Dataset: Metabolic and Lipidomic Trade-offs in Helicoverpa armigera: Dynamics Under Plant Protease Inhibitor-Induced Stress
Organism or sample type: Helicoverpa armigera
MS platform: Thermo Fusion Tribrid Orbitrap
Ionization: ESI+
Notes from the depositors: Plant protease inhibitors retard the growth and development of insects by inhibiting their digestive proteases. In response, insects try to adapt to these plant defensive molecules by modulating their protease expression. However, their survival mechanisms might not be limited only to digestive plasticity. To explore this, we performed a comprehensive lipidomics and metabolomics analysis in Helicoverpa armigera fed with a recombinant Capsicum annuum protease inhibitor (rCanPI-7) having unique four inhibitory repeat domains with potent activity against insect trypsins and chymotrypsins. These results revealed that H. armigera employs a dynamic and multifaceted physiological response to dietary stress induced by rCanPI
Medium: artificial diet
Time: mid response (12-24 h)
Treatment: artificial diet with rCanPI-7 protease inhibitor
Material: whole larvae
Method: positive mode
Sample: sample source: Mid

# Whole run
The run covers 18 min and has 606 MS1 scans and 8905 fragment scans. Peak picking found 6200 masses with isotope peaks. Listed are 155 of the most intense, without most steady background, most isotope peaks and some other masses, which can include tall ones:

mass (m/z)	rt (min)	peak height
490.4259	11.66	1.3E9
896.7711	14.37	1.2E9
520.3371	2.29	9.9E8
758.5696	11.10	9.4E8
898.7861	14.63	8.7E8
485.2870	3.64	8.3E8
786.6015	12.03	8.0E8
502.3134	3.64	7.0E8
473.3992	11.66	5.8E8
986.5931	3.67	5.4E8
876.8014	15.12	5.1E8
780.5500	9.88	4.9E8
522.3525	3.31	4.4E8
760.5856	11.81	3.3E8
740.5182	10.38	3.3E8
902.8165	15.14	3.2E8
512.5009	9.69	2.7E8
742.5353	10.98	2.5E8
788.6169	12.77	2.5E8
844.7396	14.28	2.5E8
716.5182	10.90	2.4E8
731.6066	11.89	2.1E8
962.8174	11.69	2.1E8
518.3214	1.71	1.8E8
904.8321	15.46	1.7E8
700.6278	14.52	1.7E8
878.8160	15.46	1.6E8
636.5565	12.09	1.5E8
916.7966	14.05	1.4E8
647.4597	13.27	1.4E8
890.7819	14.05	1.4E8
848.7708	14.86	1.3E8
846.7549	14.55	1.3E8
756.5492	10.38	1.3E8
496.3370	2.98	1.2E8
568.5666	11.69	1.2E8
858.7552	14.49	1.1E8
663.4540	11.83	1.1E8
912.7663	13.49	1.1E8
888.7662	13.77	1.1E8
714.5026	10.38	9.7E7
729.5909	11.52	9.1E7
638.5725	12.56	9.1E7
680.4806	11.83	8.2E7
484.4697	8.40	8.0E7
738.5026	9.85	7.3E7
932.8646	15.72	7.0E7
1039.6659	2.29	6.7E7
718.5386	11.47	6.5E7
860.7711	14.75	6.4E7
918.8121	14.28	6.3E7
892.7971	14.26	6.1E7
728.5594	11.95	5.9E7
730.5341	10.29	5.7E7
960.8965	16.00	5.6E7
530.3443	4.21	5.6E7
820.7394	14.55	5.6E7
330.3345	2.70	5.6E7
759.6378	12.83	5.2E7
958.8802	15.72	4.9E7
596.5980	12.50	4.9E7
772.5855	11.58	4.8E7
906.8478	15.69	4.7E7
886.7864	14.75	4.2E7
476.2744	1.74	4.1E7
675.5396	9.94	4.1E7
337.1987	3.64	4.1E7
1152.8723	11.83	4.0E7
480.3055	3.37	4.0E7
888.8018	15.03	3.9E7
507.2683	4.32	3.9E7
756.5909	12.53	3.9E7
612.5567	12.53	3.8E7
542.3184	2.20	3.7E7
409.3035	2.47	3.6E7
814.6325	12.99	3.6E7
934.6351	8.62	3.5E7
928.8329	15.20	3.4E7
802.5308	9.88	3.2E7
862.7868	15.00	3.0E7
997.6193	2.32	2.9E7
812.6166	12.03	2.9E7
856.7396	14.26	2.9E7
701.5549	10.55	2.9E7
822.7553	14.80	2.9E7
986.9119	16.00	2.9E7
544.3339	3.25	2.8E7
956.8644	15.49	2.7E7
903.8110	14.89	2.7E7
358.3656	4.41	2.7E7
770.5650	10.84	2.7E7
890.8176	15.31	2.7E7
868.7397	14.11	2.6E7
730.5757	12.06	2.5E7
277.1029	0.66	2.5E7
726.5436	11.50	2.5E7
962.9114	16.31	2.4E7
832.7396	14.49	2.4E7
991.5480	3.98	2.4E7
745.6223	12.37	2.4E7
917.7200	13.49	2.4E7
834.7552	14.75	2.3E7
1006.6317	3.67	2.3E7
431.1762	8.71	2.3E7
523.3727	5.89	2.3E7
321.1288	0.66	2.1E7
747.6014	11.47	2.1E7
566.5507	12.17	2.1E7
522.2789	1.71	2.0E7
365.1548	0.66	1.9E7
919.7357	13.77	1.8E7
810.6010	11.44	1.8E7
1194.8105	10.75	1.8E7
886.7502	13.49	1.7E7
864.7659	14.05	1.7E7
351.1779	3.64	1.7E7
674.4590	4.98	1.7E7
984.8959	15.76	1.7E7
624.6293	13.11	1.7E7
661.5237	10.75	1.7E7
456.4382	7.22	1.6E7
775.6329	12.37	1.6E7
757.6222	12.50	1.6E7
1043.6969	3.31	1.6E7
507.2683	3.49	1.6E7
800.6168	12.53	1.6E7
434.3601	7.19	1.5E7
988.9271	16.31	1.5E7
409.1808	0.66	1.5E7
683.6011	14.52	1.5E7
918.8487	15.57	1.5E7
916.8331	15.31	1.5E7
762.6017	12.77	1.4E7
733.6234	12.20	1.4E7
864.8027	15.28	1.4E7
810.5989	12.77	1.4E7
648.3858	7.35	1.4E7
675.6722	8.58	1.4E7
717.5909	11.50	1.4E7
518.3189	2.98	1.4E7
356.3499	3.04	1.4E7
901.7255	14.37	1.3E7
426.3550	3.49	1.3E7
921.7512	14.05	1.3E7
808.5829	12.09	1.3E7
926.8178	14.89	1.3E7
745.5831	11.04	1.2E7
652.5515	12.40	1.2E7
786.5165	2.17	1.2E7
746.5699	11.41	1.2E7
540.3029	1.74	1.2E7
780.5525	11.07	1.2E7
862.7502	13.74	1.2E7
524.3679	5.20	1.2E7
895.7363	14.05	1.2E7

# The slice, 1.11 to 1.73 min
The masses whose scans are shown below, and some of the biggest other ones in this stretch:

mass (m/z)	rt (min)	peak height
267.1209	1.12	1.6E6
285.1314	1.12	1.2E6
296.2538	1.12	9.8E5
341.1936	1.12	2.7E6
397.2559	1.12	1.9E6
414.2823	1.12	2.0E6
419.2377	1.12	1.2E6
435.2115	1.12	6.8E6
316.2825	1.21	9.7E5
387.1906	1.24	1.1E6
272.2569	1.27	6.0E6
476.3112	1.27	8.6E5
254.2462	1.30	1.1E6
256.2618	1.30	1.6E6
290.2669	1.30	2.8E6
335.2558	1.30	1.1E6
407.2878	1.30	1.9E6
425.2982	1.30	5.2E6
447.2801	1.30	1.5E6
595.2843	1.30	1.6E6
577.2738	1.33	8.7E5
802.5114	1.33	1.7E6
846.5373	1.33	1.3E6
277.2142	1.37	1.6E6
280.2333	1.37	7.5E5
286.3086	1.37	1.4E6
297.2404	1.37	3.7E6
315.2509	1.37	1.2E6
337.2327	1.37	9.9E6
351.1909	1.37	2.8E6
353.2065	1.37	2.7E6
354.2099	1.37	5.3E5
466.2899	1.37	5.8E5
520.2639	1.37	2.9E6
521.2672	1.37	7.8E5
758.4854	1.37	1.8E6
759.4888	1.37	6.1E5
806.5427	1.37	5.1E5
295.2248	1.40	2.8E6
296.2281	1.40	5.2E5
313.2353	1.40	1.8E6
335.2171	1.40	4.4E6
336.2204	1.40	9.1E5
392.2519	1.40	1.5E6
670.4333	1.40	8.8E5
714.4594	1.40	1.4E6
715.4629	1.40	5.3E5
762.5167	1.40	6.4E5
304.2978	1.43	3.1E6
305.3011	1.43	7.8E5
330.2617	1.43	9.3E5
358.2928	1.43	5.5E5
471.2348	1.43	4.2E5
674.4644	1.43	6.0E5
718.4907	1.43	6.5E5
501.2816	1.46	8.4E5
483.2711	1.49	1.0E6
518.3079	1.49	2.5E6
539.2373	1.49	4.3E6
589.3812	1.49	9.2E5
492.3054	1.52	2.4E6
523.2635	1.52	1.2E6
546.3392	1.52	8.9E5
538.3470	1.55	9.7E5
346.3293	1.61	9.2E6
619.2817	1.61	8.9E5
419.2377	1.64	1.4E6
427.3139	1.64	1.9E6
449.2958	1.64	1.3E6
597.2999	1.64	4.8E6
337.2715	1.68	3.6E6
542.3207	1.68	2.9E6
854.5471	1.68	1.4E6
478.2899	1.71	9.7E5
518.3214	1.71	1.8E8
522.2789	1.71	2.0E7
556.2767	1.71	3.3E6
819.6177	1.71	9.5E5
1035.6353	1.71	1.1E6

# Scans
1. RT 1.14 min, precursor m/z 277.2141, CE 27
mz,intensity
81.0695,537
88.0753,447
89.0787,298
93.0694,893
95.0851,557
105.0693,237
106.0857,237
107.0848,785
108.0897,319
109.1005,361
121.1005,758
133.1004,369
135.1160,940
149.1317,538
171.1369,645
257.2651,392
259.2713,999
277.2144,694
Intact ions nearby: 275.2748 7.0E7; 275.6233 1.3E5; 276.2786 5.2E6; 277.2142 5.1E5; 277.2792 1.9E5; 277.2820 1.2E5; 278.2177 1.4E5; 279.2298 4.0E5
Best ion formula, uncertain: C18H29O2+.
Fragment ions:
- m/z 81.0695 C6H9+
- m/z 93.0694 C7H9+
- m/z 95.0851 C7H11+
- m/z 105.0693 C8H9+
- m/z 107.0848 C8H11+
- m/z 109.1005 C8H13+
- m/z 121.1005 C9H13+
- m/z 133.1004 C10H13+
- m/z 135.1160 C10H15+
- m/z 149.1317 C11H17+
- m/z 171.1369 C10H19O2+
- m/z 277.2144 C18H29O2+ precursor

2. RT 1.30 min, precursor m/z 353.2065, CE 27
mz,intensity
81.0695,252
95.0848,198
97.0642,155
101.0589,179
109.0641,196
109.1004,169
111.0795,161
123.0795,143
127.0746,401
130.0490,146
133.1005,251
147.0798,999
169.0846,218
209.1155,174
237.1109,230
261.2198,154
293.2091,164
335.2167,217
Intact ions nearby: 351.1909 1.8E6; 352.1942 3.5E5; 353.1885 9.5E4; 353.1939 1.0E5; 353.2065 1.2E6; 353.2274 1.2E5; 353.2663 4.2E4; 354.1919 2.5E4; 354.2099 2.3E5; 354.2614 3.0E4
Fragments with one fitting formula: 133.1005 C10H13+, 81.0695 C6H9+. Tentative formulas, best first: C18H29N2O5+, score 0.31. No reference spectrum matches.

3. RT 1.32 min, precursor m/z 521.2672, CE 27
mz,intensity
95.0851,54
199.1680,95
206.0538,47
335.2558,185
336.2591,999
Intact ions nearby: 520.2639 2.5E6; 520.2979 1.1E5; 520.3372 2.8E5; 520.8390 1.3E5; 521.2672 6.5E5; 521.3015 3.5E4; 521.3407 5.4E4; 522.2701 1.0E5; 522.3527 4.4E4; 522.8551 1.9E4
Best ion formula, uncertain: C24H43NO9P+. The selected precursor is its M+1 isotope peak.

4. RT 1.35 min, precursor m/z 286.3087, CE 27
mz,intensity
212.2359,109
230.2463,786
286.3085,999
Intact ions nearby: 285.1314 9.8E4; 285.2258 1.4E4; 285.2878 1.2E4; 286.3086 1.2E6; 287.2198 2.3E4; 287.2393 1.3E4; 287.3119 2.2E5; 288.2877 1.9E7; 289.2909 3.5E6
Best ion formula, uncertain: C18H40NO+.
Fragment ions:
- m/z 212.2359 C14H30N+ loss of C4H10O
- m/z 230.2463 C14H32NO+ loss of C4H8
- m/z 286.3085 C18H40NO+ precursor

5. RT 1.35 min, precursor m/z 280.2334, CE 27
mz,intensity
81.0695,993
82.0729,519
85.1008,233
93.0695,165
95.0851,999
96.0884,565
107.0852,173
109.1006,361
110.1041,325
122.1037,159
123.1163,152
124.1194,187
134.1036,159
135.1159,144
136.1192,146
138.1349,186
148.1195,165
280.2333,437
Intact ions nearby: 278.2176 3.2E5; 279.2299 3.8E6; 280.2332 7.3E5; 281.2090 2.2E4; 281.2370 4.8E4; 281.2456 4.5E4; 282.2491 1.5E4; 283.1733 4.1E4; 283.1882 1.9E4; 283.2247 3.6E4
Best ion formula, uncertain: C18H31O2+. The selected precursor is its M+1 isotope peak.

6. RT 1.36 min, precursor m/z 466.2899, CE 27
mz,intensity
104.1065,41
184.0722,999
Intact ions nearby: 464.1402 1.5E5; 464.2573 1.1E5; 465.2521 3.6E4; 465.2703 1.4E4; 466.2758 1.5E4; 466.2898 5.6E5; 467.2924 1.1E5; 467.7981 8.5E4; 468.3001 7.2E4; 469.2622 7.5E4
Likely formula C22H44NO7P ([M+H]+, ion C22H45NO7P+).
Fragment ions:
- m/z 104.1065 C5H14NO+
- m/z 184.0722 C5H15NO4P+

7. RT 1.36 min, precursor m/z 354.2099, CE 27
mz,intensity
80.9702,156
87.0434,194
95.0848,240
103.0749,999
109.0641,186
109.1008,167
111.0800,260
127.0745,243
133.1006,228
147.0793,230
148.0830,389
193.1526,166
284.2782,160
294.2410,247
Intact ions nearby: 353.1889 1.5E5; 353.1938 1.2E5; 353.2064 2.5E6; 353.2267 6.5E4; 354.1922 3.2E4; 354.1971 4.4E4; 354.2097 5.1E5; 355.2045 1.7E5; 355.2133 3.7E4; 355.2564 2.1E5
Fragments with one fitting formula: 133.1006 C10H13+, 109.1008 C8H13+, 87.0434 C4H7O2+. Formula: undetermined. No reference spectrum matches.

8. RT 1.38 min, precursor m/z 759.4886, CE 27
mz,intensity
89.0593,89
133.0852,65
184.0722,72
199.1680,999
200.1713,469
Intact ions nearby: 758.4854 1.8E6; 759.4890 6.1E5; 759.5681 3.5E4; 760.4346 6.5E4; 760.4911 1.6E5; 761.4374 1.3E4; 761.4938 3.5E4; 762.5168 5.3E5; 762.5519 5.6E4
Likely formula C36H68O15 ([M+NH4]+, ion C36H72NO15+). The selected precursor is its M+1 isotope peak.

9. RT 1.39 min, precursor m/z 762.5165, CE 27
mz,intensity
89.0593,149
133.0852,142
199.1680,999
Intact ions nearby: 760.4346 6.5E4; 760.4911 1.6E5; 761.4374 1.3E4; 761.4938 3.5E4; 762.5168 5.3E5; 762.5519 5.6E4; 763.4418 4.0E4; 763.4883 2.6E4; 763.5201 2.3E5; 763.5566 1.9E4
[M+NH4]+ of C36H72O15, probably CCCCCCCCCC(=O)OCCOCCOCCOCCOCCOCCOCCOCCOCCOCCOCCOCCOCCO. Class: Fatty Acyls.
Structure candidates for C36H72O15 [M+NH4]+, most likely first:
- CCCCCCCCCC(=O)OCCOCCOCCOCCOCCOCCOCCOCCOCCOCCOCCOCCOCCO, p=72%
- other, p=28%
Fragment ions:
- m/z 89.0593 C4H9O2+ from *CCOCCO
- m/z 133.0852 C6H13O3+ from *CCOCCOCCO
- m/z 199.1680 C12H23O2+ from *CCOC(=O)CCCCCCCCC

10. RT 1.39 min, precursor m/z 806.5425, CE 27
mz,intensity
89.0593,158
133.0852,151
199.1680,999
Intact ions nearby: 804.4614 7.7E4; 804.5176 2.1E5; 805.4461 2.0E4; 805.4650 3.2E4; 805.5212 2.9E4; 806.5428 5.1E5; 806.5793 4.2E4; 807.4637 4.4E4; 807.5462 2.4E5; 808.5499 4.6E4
[M+NH4]+ of C38H76O16, probably CCCCCCCCCC(=O)OCCOCCOCCOCCOCCOCCOCCOCCOCCOCCOCCOCCOCCOCCO.
Structure candidates for C38H76O16 [M+NH4]+, most likely first:
- CCCCCCCCCC(=O)OCCOCCOCCOCCOCCOCCOCCOCCOCCOCCOCCOCCOCCOCCO, p=73%
- other, p=27%
Fragment ions:
- m/z 89.0593 C4H9O2+ from *CCOCCO
- m/z 133.0852 C6H13O3+ from *CCOCCOCCO
- m/z 199.1680 C12H23O2+ from *CCOC(=O)CCCCCCCCC

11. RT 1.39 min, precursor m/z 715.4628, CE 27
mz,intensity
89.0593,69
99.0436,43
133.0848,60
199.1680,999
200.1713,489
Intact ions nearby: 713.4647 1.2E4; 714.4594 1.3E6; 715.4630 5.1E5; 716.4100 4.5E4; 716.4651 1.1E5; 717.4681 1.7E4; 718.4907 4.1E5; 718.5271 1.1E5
Likely formula C34H64O14 ([M+NH4]+, ion C34H68NO14+). The selected precursor is its M+1 isotope peak.

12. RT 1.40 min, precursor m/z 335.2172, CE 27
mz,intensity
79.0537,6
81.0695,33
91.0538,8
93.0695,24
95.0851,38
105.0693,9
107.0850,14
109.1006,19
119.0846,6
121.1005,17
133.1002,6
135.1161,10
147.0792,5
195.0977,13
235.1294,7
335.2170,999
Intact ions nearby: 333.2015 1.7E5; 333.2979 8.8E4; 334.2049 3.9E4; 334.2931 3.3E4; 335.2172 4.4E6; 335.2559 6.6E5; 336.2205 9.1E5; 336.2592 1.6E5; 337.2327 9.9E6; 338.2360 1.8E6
Likely formula C18H32O4 ([M+Na]+, ion C18H32NaO4+).
Fragment ions:
- m/z 79.0537 C6H7+
- m/z 81.0695 C6H9+
- m/z 91.0538 C7H7+
- m/z 93.0695 C7H9+
- m/z 95.0851 C7H11+
- m/z 105.0693 C8H9+
- m/z 107.0850 C8H11+
- m/z 109.1006 C8H13+
- m/z 119.0846 C9H11+
- m/z 121.1005 C9H13+
- m/z 133.1002 C10H13+
- m/z 135.1161 C10H15+
- m/z 147.0792 C10H11O+
- m/z 195.0977 C9H16NaO3+
- m/z 235.1294 C12H20NaO3+
- m/z 335.2170 C18H32NaO4+ precursor

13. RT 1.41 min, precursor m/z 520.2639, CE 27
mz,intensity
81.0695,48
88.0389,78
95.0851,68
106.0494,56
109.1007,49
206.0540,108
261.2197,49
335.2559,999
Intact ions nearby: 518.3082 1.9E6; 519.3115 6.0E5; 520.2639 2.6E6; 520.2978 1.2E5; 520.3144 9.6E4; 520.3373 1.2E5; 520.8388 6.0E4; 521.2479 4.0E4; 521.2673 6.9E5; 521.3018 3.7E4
Best ion formula, uncertain: C24H43NO9P+. This scan alone may not settle the call.
Fragment ions:
- m/z 81.0695 C6H9+
- m/z 88.0389 C3H6NO2+
- m/z 95.0851 C7H11+
- m/z 106.0494 C3H8NO3+
- m/z 109.1007 C8H13+
- m/z 261.2197 C18H29O+
- m/z 335.2559 C21H35O3+

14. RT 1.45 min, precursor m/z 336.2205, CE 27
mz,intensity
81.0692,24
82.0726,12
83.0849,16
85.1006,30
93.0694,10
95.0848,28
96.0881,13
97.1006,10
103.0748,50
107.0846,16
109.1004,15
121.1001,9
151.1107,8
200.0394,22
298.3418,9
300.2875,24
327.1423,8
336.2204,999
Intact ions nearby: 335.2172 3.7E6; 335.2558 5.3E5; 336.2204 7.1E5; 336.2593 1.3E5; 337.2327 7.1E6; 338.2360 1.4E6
Likely formula C18H32O4 ([M+Na]+, ion C18H32NaO4+). The selected precursor is its M+1 isotope peak.

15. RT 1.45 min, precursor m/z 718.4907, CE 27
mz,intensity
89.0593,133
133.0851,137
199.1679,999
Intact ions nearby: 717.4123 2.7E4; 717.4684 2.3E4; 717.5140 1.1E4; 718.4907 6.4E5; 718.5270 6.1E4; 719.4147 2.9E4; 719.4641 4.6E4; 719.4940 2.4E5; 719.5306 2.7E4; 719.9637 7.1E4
Tentatively CCCCCCCCCC(=O)OCCOCCOCCOCCOCCOCCOCCOCCOCCOCCOCCOCCO (C34H68O14, [M+NH4]+). Class: Fatty Acyls. This scan alone may not settle the call.
Structure candidates for C34H68O14 [M+NH4]+, most likely first:
- CCCCCCCCCC(=O)OCCOCCOCCOCCOCCOCCOCCOCCOCCOCCOCCOCCO, p=57%
- other, p=43%
Fragment ions:
- m/z 89.0593 C4H9O2+
- m/z 133.0851 C6H13O3+
- m/z 199.1679 C12H23O2+

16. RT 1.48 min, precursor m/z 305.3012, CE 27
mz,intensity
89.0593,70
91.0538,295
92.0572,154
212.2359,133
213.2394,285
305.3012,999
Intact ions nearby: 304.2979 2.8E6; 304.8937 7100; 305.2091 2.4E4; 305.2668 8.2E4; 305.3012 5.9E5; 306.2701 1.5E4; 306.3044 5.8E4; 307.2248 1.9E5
Best ion formula, uncertain: C21H38N+. The selected precursor is its M+1 isotope peak.

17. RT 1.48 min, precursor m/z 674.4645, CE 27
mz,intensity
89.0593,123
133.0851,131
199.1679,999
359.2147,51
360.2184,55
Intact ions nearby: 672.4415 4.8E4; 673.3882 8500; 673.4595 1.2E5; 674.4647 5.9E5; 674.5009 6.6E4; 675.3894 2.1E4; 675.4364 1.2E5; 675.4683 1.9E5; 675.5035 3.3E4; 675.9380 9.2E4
[M+NH4]+ of C32H64O13, probably CCCCCCCCCC(=O)OCCOCCOCCOCCOCCOCCOCCOCCOCCOCCOCCO. Class: Fatty Acyls.
Structure candidates for C32H64O13 [M+NH4]+, most likely first:
- CCCCCCCCCC(=O)OCCOCCOCCOCCOCCOCCOCCOCCOCCOCCOCCO, p=74%
- other, p=26%
Fragment ions:
- m/z 89.0593 C4H9O2+ from *CCOCCO
- m/z 133.0851 C6H13O3+ from *CCOCCOCCO
- m/z 199.1679 C12H23O2+ from *CCOC(=O)CCCCCCCCC
- m/z 360.2184 C21H30NO4+

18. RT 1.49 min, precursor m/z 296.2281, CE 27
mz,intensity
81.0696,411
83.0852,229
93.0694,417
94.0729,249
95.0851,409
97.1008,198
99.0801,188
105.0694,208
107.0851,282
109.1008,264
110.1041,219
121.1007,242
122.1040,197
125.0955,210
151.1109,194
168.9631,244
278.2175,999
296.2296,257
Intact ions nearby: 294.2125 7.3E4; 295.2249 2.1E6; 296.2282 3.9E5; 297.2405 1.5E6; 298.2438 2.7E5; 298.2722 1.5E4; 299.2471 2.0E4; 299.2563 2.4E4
Best ion formula, uncertain: C18H31O3+. The selected precursor is its M+1 isotope peak.

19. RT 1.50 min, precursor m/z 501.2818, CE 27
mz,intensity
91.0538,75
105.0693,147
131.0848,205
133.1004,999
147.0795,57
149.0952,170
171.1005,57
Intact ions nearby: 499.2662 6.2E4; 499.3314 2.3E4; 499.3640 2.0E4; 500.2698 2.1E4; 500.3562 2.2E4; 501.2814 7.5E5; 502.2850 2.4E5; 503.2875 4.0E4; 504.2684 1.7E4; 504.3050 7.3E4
Composition C25H43NO7P+; not identified further. The selected precursor is its M+1 isotope peak.

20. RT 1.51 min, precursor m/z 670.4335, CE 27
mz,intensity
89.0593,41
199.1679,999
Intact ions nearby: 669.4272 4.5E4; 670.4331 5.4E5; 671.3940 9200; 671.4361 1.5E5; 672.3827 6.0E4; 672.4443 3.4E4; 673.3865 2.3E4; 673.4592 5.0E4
Likely formula C32H60O13 ([M+NH4]+, ion C32H64NO13+).
Structure candidates for C32H60O13 [M+NH4]+, most likely first:
- CCCCCCCCCC(=O)OCCOCCOCCOCCOCCOCCOCCOCCOC(=O)CCCCC(=O)O, p=8%
- CCCCCCCCCC(=O)OCCOCCOCCOCCOCCOCCOCCOCCOC1COC2C(O)COC12 (in silico), p=5%
- other, p=87%
Fragment ions:
- m/z 89.0593 C4H9O2+
- m/z 199.1679 C12H23O2+

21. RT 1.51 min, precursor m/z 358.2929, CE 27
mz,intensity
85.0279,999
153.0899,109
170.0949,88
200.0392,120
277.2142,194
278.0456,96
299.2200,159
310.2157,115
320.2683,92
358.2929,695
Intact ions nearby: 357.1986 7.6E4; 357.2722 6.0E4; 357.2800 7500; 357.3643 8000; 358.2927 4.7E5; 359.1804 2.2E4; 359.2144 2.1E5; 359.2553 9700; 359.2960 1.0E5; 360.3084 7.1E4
Composition C20H40NO4+; not identified further.
Fragment ions:
- m/z 85.0279 C4H5O2+
- m/z 153.0899 C9H13O2+
- m/z 277.2142 C18H29O2+
- m/z 299.2200 C17H31O4+ loss of C3H9N
- m/z 358.2929 C20H40NO4+ precursor

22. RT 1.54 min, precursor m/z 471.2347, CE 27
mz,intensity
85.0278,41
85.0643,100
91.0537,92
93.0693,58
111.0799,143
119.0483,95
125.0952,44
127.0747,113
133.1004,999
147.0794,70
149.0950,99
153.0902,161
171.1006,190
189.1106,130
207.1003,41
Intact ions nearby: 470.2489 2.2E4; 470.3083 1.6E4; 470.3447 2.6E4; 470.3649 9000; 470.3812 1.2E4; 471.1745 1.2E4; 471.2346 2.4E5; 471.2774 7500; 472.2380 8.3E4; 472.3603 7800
Fragments with one fitting formula: 133.1004 C10H13+, 93.0693 C7H9+, 91.0537 C7H7+. Tentative formulas, best first: C20H40O10P+, score 0.23; C22H35N2O9+, score 0.09. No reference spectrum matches.

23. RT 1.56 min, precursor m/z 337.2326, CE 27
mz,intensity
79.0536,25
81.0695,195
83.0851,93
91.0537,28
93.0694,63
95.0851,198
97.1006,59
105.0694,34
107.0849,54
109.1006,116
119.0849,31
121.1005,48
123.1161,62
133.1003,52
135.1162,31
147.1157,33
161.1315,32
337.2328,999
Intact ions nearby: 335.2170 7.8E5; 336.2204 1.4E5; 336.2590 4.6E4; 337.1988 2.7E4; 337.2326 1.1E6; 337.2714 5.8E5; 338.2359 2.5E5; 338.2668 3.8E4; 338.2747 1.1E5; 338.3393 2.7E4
Fragments with one fitting formula: 161.1315 C12H17+, 135.1162 C10H15+, 133.1003 C10H13+, 123.1161 C9H15+, 121.1005 C9H13+, 119.0849 C9H11+, 109.1006 C8H13+, 107.0849 C8H11+, 105.0694 C8H9+, 97.1006 C7H13+, 95.0851 C7H11+, 93.0694 C7H9+, 91.0537 C7H7+, 83.0851 C6H11+, 81.0695 C6H9+. Formula: undetermined. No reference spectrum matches.

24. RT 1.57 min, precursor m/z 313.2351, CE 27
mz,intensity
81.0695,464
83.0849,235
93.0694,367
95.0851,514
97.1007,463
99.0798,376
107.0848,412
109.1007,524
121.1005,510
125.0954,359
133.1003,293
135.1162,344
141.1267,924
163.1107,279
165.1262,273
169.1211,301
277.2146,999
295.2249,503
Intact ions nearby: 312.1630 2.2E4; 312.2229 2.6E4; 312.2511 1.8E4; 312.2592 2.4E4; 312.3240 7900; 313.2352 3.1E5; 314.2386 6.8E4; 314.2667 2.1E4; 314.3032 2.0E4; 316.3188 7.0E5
Comes out with scan 12, and the two masses fit one molecule, C18H32O4, as [M+Na]+ there and [M+H]+ here. So this ion is probably C18H33O4+.
Fragment ions:
- m/z 81.0695 C6H9+
- m/z 83.0849 C6H11+
- m/z 93.0694 C7H9+
- m/z 95.0851 C7H11+
- m/z 97.1007 C7H13+
- m/z 99.0798 C6H11O+
- m/z 107.0848 C8H11+
- m/z 109.1007 C8H13+
- m/z 121.1005 C9H13+
- m/z 125.0954 C8H13O+
- m/z 133.1003 C10H13+
- m/z 135.1162 C10H15+
- m/z 141.1267 C9H17O+
- m/z 163.1107 C11H15O+
- m/z 165.1262 C11H17O+
- m/z 169.1211 C10H17O2+
- m/z 277.2146 C18H29O2+ loss of 2 H2O
- m/z 295.2249 C18H31O3+ loss of H2O

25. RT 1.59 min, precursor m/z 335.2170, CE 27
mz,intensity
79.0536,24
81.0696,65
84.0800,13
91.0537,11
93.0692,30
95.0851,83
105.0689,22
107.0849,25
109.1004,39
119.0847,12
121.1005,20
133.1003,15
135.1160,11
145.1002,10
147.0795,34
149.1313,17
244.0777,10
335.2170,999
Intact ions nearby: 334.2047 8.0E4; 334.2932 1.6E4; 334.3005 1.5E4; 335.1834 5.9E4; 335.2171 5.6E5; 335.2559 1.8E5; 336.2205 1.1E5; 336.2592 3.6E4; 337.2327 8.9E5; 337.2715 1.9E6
Fragments with one fitting formula: 135.1160 C10H15+, 121.1005 C9H13+, 107.0849 C8H11+, 95.0851 C7H11+, 91.0537 C7H7+, 84.0800 C5H10N+, 81.0696 C6H9+. Possible markers: 84.0800 (lysine or pipecolate immonium). Formula: undetermined. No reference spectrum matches.

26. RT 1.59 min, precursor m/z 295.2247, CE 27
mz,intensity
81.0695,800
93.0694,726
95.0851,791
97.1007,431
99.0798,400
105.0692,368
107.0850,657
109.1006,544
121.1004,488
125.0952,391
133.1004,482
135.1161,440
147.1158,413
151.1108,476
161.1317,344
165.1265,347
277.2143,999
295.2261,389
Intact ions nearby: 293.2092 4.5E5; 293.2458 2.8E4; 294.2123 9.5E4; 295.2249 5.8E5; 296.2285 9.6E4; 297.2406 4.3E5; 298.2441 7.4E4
Best ion formula, uncertain: C18H31O3+.
Fragment ions:
- m/z 81.0695 C6H9+
- m/z 93.0694 C7H9+
- m/z 95.0851 C7H11+
- m/z 97.1007 C7H13+
- m/z 99.0798 C6H11O+
- m/z 105.0692 C8H9+
- m/z 107.0850 C8H11+
- m/z 109.1006 C8H13+
- m/z 121.1004 C9H13+
- m/z 125.0952 C8H13O+
- m/z 133.1004 C10H13+
- m/z 135.1161 C10H15+
- m/z 147.1158 C11H15+
- m/z 151.1108 C10H15O+
- m/z 161.1317 C12H17+
- m/z 165.1265 C11H17O+
- m/z 277.2143 C18H29O2+ loss of H2O
- m/z 295.2261 C18H31O3+ precursor

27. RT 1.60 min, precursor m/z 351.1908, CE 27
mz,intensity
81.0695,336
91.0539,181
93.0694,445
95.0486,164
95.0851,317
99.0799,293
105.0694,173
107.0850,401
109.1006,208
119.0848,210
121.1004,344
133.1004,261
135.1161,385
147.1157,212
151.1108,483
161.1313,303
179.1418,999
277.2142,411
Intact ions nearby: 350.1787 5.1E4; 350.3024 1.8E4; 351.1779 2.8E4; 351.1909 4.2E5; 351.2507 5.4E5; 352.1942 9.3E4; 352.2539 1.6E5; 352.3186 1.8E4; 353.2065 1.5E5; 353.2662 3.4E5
Comes out with scan 12, and together they fit one molecule, C18H32O4, as [M+Na]+ there and [M+K]+ here. From this scan alone: Fragments with one fitting formula: 135.1161 C10H15+, 133.1004 C10H13+, 121.1004 C9H13+, 119.0848 C9H11+, 109.1006 C8H13+, 107.0850 C8H11+, 105.0694 C8H9+, 95.0851 C7H11+, 93.0694 C7H9+, 91.0539 C7H7+, 81.0695 C6H9+. Possible markers: 91.0539 (benzyl or tropylium). Tentative formulas, best first: C18H27N2O5+, score 0.25. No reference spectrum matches. The spectrum may be mixed.

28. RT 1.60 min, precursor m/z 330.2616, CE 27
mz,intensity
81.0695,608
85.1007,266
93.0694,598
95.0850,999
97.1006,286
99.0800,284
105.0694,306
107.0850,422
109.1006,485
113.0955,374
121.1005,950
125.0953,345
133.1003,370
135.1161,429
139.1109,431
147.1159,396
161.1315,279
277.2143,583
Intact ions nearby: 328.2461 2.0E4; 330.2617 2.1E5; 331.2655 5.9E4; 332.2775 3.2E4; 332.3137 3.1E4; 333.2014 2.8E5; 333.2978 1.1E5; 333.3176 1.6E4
This mass peaks at the same time as that of scan 12, and the two masses fit one molecule, C18H32O4, as [M+Na]+ there and [M+NH4]+ here. So this ion is probably C18H36NO4+.
Fragment ions:
- m/z 81.0695 C6H9+
- m/z 85.1007 C6H13+
- m/z 93.0694 C7H9+
- m/z 95.0850 C7H11+
- m/z 97.1006 C7H13+
- m/z 99.0800 C6H11O+
- m/z 105.0694 C8H9+
- m/z 107.0850 C8H11+
- m/z 109.1006 C8H13+
- m/z 113.0955 C7H13O+
- m/z 121.1005 C9H13+
- m/z 125.0953 C8H13O+
- m/z 133.1003 C10H13+
- m/z 135.1161 C10H15+
- m/z 139.1109 C9H15O+
- m/z 147.1159 C11H15+
- m/z 161.1315 C12H17+
- m/z 277.2143 C18H29O2+ loss of 2 H2O + NH3

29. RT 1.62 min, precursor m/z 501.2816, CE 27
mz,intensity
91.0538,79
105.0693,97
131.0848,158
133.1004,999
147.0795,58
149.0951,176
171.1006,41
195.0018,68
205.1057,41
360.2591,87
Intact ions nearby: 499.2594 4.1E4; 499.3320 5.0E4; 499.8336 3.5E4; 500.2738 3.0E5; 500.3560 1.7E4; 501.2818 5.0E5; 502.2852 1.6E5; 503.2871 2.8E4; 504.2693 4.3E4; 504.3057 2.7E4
Composition C25H43NO7P+; not identified further. Class: Glycerophospholipids. The selected precursor is its M+1 isotope peak.

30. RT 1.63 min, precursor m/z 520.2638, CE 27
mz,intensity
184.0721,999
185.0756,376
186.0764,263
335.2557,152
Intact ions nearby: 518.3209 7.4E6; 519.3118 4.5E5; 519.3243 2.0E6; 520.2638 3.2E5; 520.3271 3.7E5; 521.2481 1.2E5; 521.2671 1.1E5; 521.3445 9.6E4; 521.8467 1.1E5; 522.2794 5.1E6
A weak lead: LPS 18:3, C24H42NO9P, [M+H]+. The spectrum may be mixed.
Fragment ions:
- m/z 184.0721 C5H15NO4P+
- m/z 335.2557 C21H35O3+

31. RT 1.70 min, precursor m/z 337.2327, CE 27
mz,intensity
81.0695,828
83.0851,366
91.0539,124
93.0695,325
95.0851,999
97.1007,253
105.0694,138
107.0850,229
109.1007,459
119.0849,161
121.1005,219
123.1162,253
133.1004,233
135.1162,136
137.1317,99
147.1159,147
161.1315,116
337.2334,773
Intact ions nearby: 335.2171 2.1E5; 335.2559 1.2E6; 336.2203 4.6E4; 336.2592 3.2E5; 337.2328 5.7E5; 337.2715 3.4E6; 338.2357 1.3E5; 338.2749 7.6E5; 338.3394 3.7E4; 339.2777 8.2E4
A weak lead: FA 18:1;O2, C18H34O4, [M+Na]+. This ion alone may not settle the call. The spectrum may be mixed.
Fragment ions:
- m/z 81.0695 C6H9+
- m/z 83.0851 C6H11+
- m/z 91.0539 C7H7+
- m/z 93.0695 C7H9+
- m/z 95.0851 C7H11+
- m/z 97.1007 C7H13+
- m/z 105.0694 C8H9+
- m/z 107.0850 C8H11+
- m/z 109.1007 C8H13+
- m/z 119.0849 C9H11+
- m/z 121.1005 C9H13+
- m/z 123.1162 C9H15+
- m/z 133.1004 C10H13+
- m/z 135.1162 C10H15+
- m/z 137.1317 C10H17+
- m/z 147.1159 C11H15+
- m/z 161.1315 C12H17+
- m/z 337.2334 C18H34NaO4+ precursor

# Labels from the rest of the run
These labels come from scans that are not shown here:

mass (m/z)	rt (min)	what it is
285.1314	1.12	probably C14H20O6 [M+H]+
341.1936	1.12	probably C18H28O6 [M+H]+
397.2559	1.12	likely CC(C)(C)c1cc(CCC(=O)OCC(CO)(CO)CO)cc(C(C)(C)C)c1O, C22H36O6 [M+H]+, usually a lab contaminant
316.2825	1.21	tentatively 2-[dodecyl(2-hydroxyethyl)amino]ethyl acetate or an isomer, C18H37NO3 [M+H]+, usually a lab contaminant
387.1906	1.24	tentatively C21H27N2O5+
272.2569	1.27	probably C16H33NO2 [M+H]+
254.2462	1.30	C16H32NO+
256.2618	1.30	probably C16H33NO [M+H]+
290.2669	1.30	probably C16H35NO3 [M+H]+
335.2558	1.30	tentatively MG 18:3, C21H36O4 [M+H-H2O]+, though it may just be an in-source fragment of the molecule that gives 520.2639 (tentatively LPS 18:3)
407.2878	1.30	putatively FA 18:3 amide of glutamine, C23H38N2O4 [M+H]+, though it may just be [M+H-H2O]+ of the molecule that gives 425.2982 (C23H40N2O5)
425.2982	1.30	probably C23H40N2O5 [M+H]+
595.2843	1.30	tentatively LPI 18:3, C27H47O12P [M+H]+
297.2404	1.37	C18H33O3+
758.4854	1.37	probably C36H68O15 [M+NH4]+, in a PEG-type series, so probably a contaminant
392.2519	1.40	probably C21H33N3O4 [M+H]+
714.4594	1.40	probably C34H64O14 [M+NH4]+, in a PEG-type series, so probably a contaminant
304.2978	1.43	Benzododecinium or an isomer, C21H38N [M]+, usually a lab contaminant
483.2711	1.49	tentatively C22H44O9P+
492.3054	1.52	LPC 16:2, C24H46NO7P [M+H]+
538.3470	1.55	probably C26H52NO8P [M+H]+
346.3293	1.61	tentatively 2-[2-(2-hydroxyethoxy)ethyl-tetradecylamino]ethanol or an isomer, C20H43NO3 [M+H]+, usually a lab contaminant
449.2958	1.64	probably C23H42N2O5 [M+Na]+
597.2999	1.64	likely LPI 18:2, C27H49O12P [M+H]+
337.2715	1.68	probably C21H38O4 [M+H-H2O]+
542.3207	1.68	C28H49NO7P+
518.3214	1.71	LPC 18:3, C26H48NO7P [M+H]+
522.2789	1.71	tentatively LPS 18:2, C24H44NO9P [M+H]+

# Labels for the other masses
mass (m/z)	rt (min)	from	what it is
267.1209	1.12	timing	probably [M+H-H2O]+ of the molecule that gives 285.1314 (C14H20O6)
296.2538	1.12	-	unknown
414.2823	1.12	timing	probably [M+NH4]+ of the molecule that gives 397.2559 (C22H36O6), usually a lab contaminant
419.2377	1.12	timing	probably [M+Na]+ of the molecule that gives 397.2559 (C22H36O6), usually a lab contaminant
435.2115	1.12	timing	probably [M+K]+ of the molecule that gives 397.2559 (C22H36O6), usually a lab contaminant
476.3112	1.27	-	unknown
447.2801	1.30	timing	probably [M+Na]+ of the molecule that gives 425.2982 (C23H40N2O5)
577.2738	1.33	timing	probably [M+H-H2O]+ of the molecule that gives 595.2843 (tentatively LPI 18:3)
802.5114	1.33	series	likely a PEG-type polymer or detergent, in a series 44.026 Da apart in neutral mass
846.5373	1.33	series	likely a PEG-type polymer or detergent, in a series 44.026 Da apart in neutral mass
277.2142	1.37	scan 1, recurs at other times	tentatively C18H29O2+ (perhaps background, or a peak's tail)
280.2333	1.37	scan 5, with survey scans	probably an isotope peak of 279.2300
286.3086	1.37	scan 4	tentatively C18H40NO+
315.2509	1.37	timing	probably [M+H]+ of the molecule that gives 337.2327 (tentatively FA 18:1;O2)
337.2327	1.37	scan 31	tentatively FA 18:1;O2, C18H34O4 [M+Na]+ (the spectrum may be mixed)
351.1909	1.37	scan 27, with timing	probably [M+K]+ of the molecule that gives 335.2171 (C18H32O4)
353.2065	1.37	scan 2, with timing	probably [M+K]+ of the molecule that gives 337.2327 (tentatively FA 18:1;O2)
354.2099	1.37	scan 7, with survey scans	probably an isotope peak of 353.2065
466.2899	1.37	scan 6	probably C22H44NO7P [M+H]+
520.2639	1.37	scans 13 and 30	tentatively LPS 18:3, C24H42NO9P [M+H]+ (the spectrum may be mixed)
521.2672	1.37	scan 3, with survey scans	probably an isotope peak of 520.2639
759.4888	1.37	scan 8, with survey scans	probably an isotope peak of 758.4854
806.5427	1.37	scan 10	likely CCCCCCCCCC(=O)OCCOCCOCCOCCOCCOCCOCCOCCOCCOCCOCCOCCOCCOCCO, C38H76O16 [M+NH4]+, usually a lab contaminant
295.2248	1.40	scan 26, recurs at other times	tentatively C18H31O3+ (perhaps background, or a peak's tail)
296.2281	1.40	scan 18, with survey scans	probably an isotope peak of 295.2248
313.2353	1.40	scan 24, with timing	probably [M+H]+ of the molecule that gives 335.2171 (C18H32O4)
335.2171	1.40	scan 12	probably C18H32O4 [M+Na]+
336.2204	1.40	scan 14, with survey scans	probably an isotope peak of 335.2171
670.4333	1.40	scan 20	probably C32H60O13 [M+NH4]+, in a PEG-type series, so probably a contaminant
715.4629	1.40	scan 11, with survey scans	probably an isotope peak of 714.4594
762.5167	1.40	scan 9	likely CCCCCCCCCC(=O)OCCOCCOCCOCCOCCOCCOCCOCCOCCOCCOCCOCCOCCO, C36H72O15 [M+NH4]+, usually a lab contaminant
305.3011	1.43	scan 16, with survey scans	probably an isotope peak of 304.2978
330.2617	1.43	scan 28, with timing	probably [M+NH4]+ of the molecule that gives 335.2171 (C18H32O4)
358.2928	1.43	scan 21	C20H40NO4+
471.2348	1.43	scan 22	unknown
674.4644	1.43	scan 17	likely CCCCCCCCCC(=O)OCCOCCOCCOCCOCCOCCOCCOCCOCCOCCOCCO, C32H64O13 [M+NH4]+, usually a lab contaminant
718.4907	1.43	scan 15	tentatively CCCCCCCCCC(=O)OCCOCCOCCOCCOCCOCCOCCOCCOCCOCCOCCOCCO, C34H68O14 [M+NH4]+, usually a lab contaminant
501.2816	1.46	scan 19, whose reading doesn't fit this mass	unknown
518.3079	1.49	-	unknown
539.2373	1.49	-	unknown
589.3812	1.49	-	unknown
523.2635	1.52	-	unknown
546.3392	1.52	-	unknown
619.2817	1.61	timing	probably [M+Na]+ of the molecule that gives 597.2999 (likely LPI 18:2)
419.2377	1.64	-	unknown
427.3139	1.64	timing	probably [M+H]+ of the molecule that gives 449.2958 (C23H42N2O5)
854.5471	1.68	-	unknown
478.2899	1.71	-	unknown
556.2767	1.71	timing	probably [M+K]+ of the molecule that gives 518.3214 (LPC 18:3)
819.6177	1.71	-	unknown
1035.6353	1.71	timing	probably [2M+H]+ of the molecule that gives 518.3214 (LPC 18:3)

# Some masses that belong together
- At 1.12 min, 4 masses probably come from one molecule, likely CC(C)(C)c1cc(CCC(=O)OCC(CO)(CO)CO)cc(C(C)(C)C)c1O (C22H36O6), usually a lab contaminant: 397.2559 [M+H]+, 419.2377 [M+Na]+, 414.2823 [M+NH4]+ and 435.2115 [M+K]+.
- At 1.12 min, 2 masses probably come from one molecule, C14H20O6: 285.1314 [M+H]+ and 267.1209 [M+H-H2O]+.
- At 1.30 min, 2 masses probably come from one molecule, tentatively LPI 18:3 (C27H47O12P): 595.2843 [M+H]+ and 577.2738 [M+H-H2O]+.
- At 1.30 min, 2 masses probably come from one molecule, C23H40N2O5: 425.2982 [M+H]+ and 447.2801 [M+Na]+.
- At 1.37 min, 3 masses probably come from one molecule, tentatively FA 18:1;O2 (C18H34O4): 337.2327 [M+Na]+, 315.2509 [M+H]+ and 353.2065 [M+K]+.
- At 1.40 min, 4 masses probably come from one molecule, C18H32O4: 335.2171 [M+Na]+, 313.2353 [M+H]+, 330.2617 [M+NH4]+ and 351.1909 [M+K]+.
- At 1.64 min, 2 masses probably come from one molecule, likely LPI 18:2 (C27H49O12P): 597.2999 [M+H]+ and 619.2817 [M+Na]+.
- At 1.64 min, 2 masses probably come from one molecule, C23H42N2O5: 449.2958 [M+Na]+ and 427.3139 [M+H]+.
- At 1.71 min, 3 masses probably come from one molecule, LPC 18:3 (C26H48NO7P): 518.3214 [M+H]+, 556.2767 [M+K]+ and 1035.6353 [2M+H]+.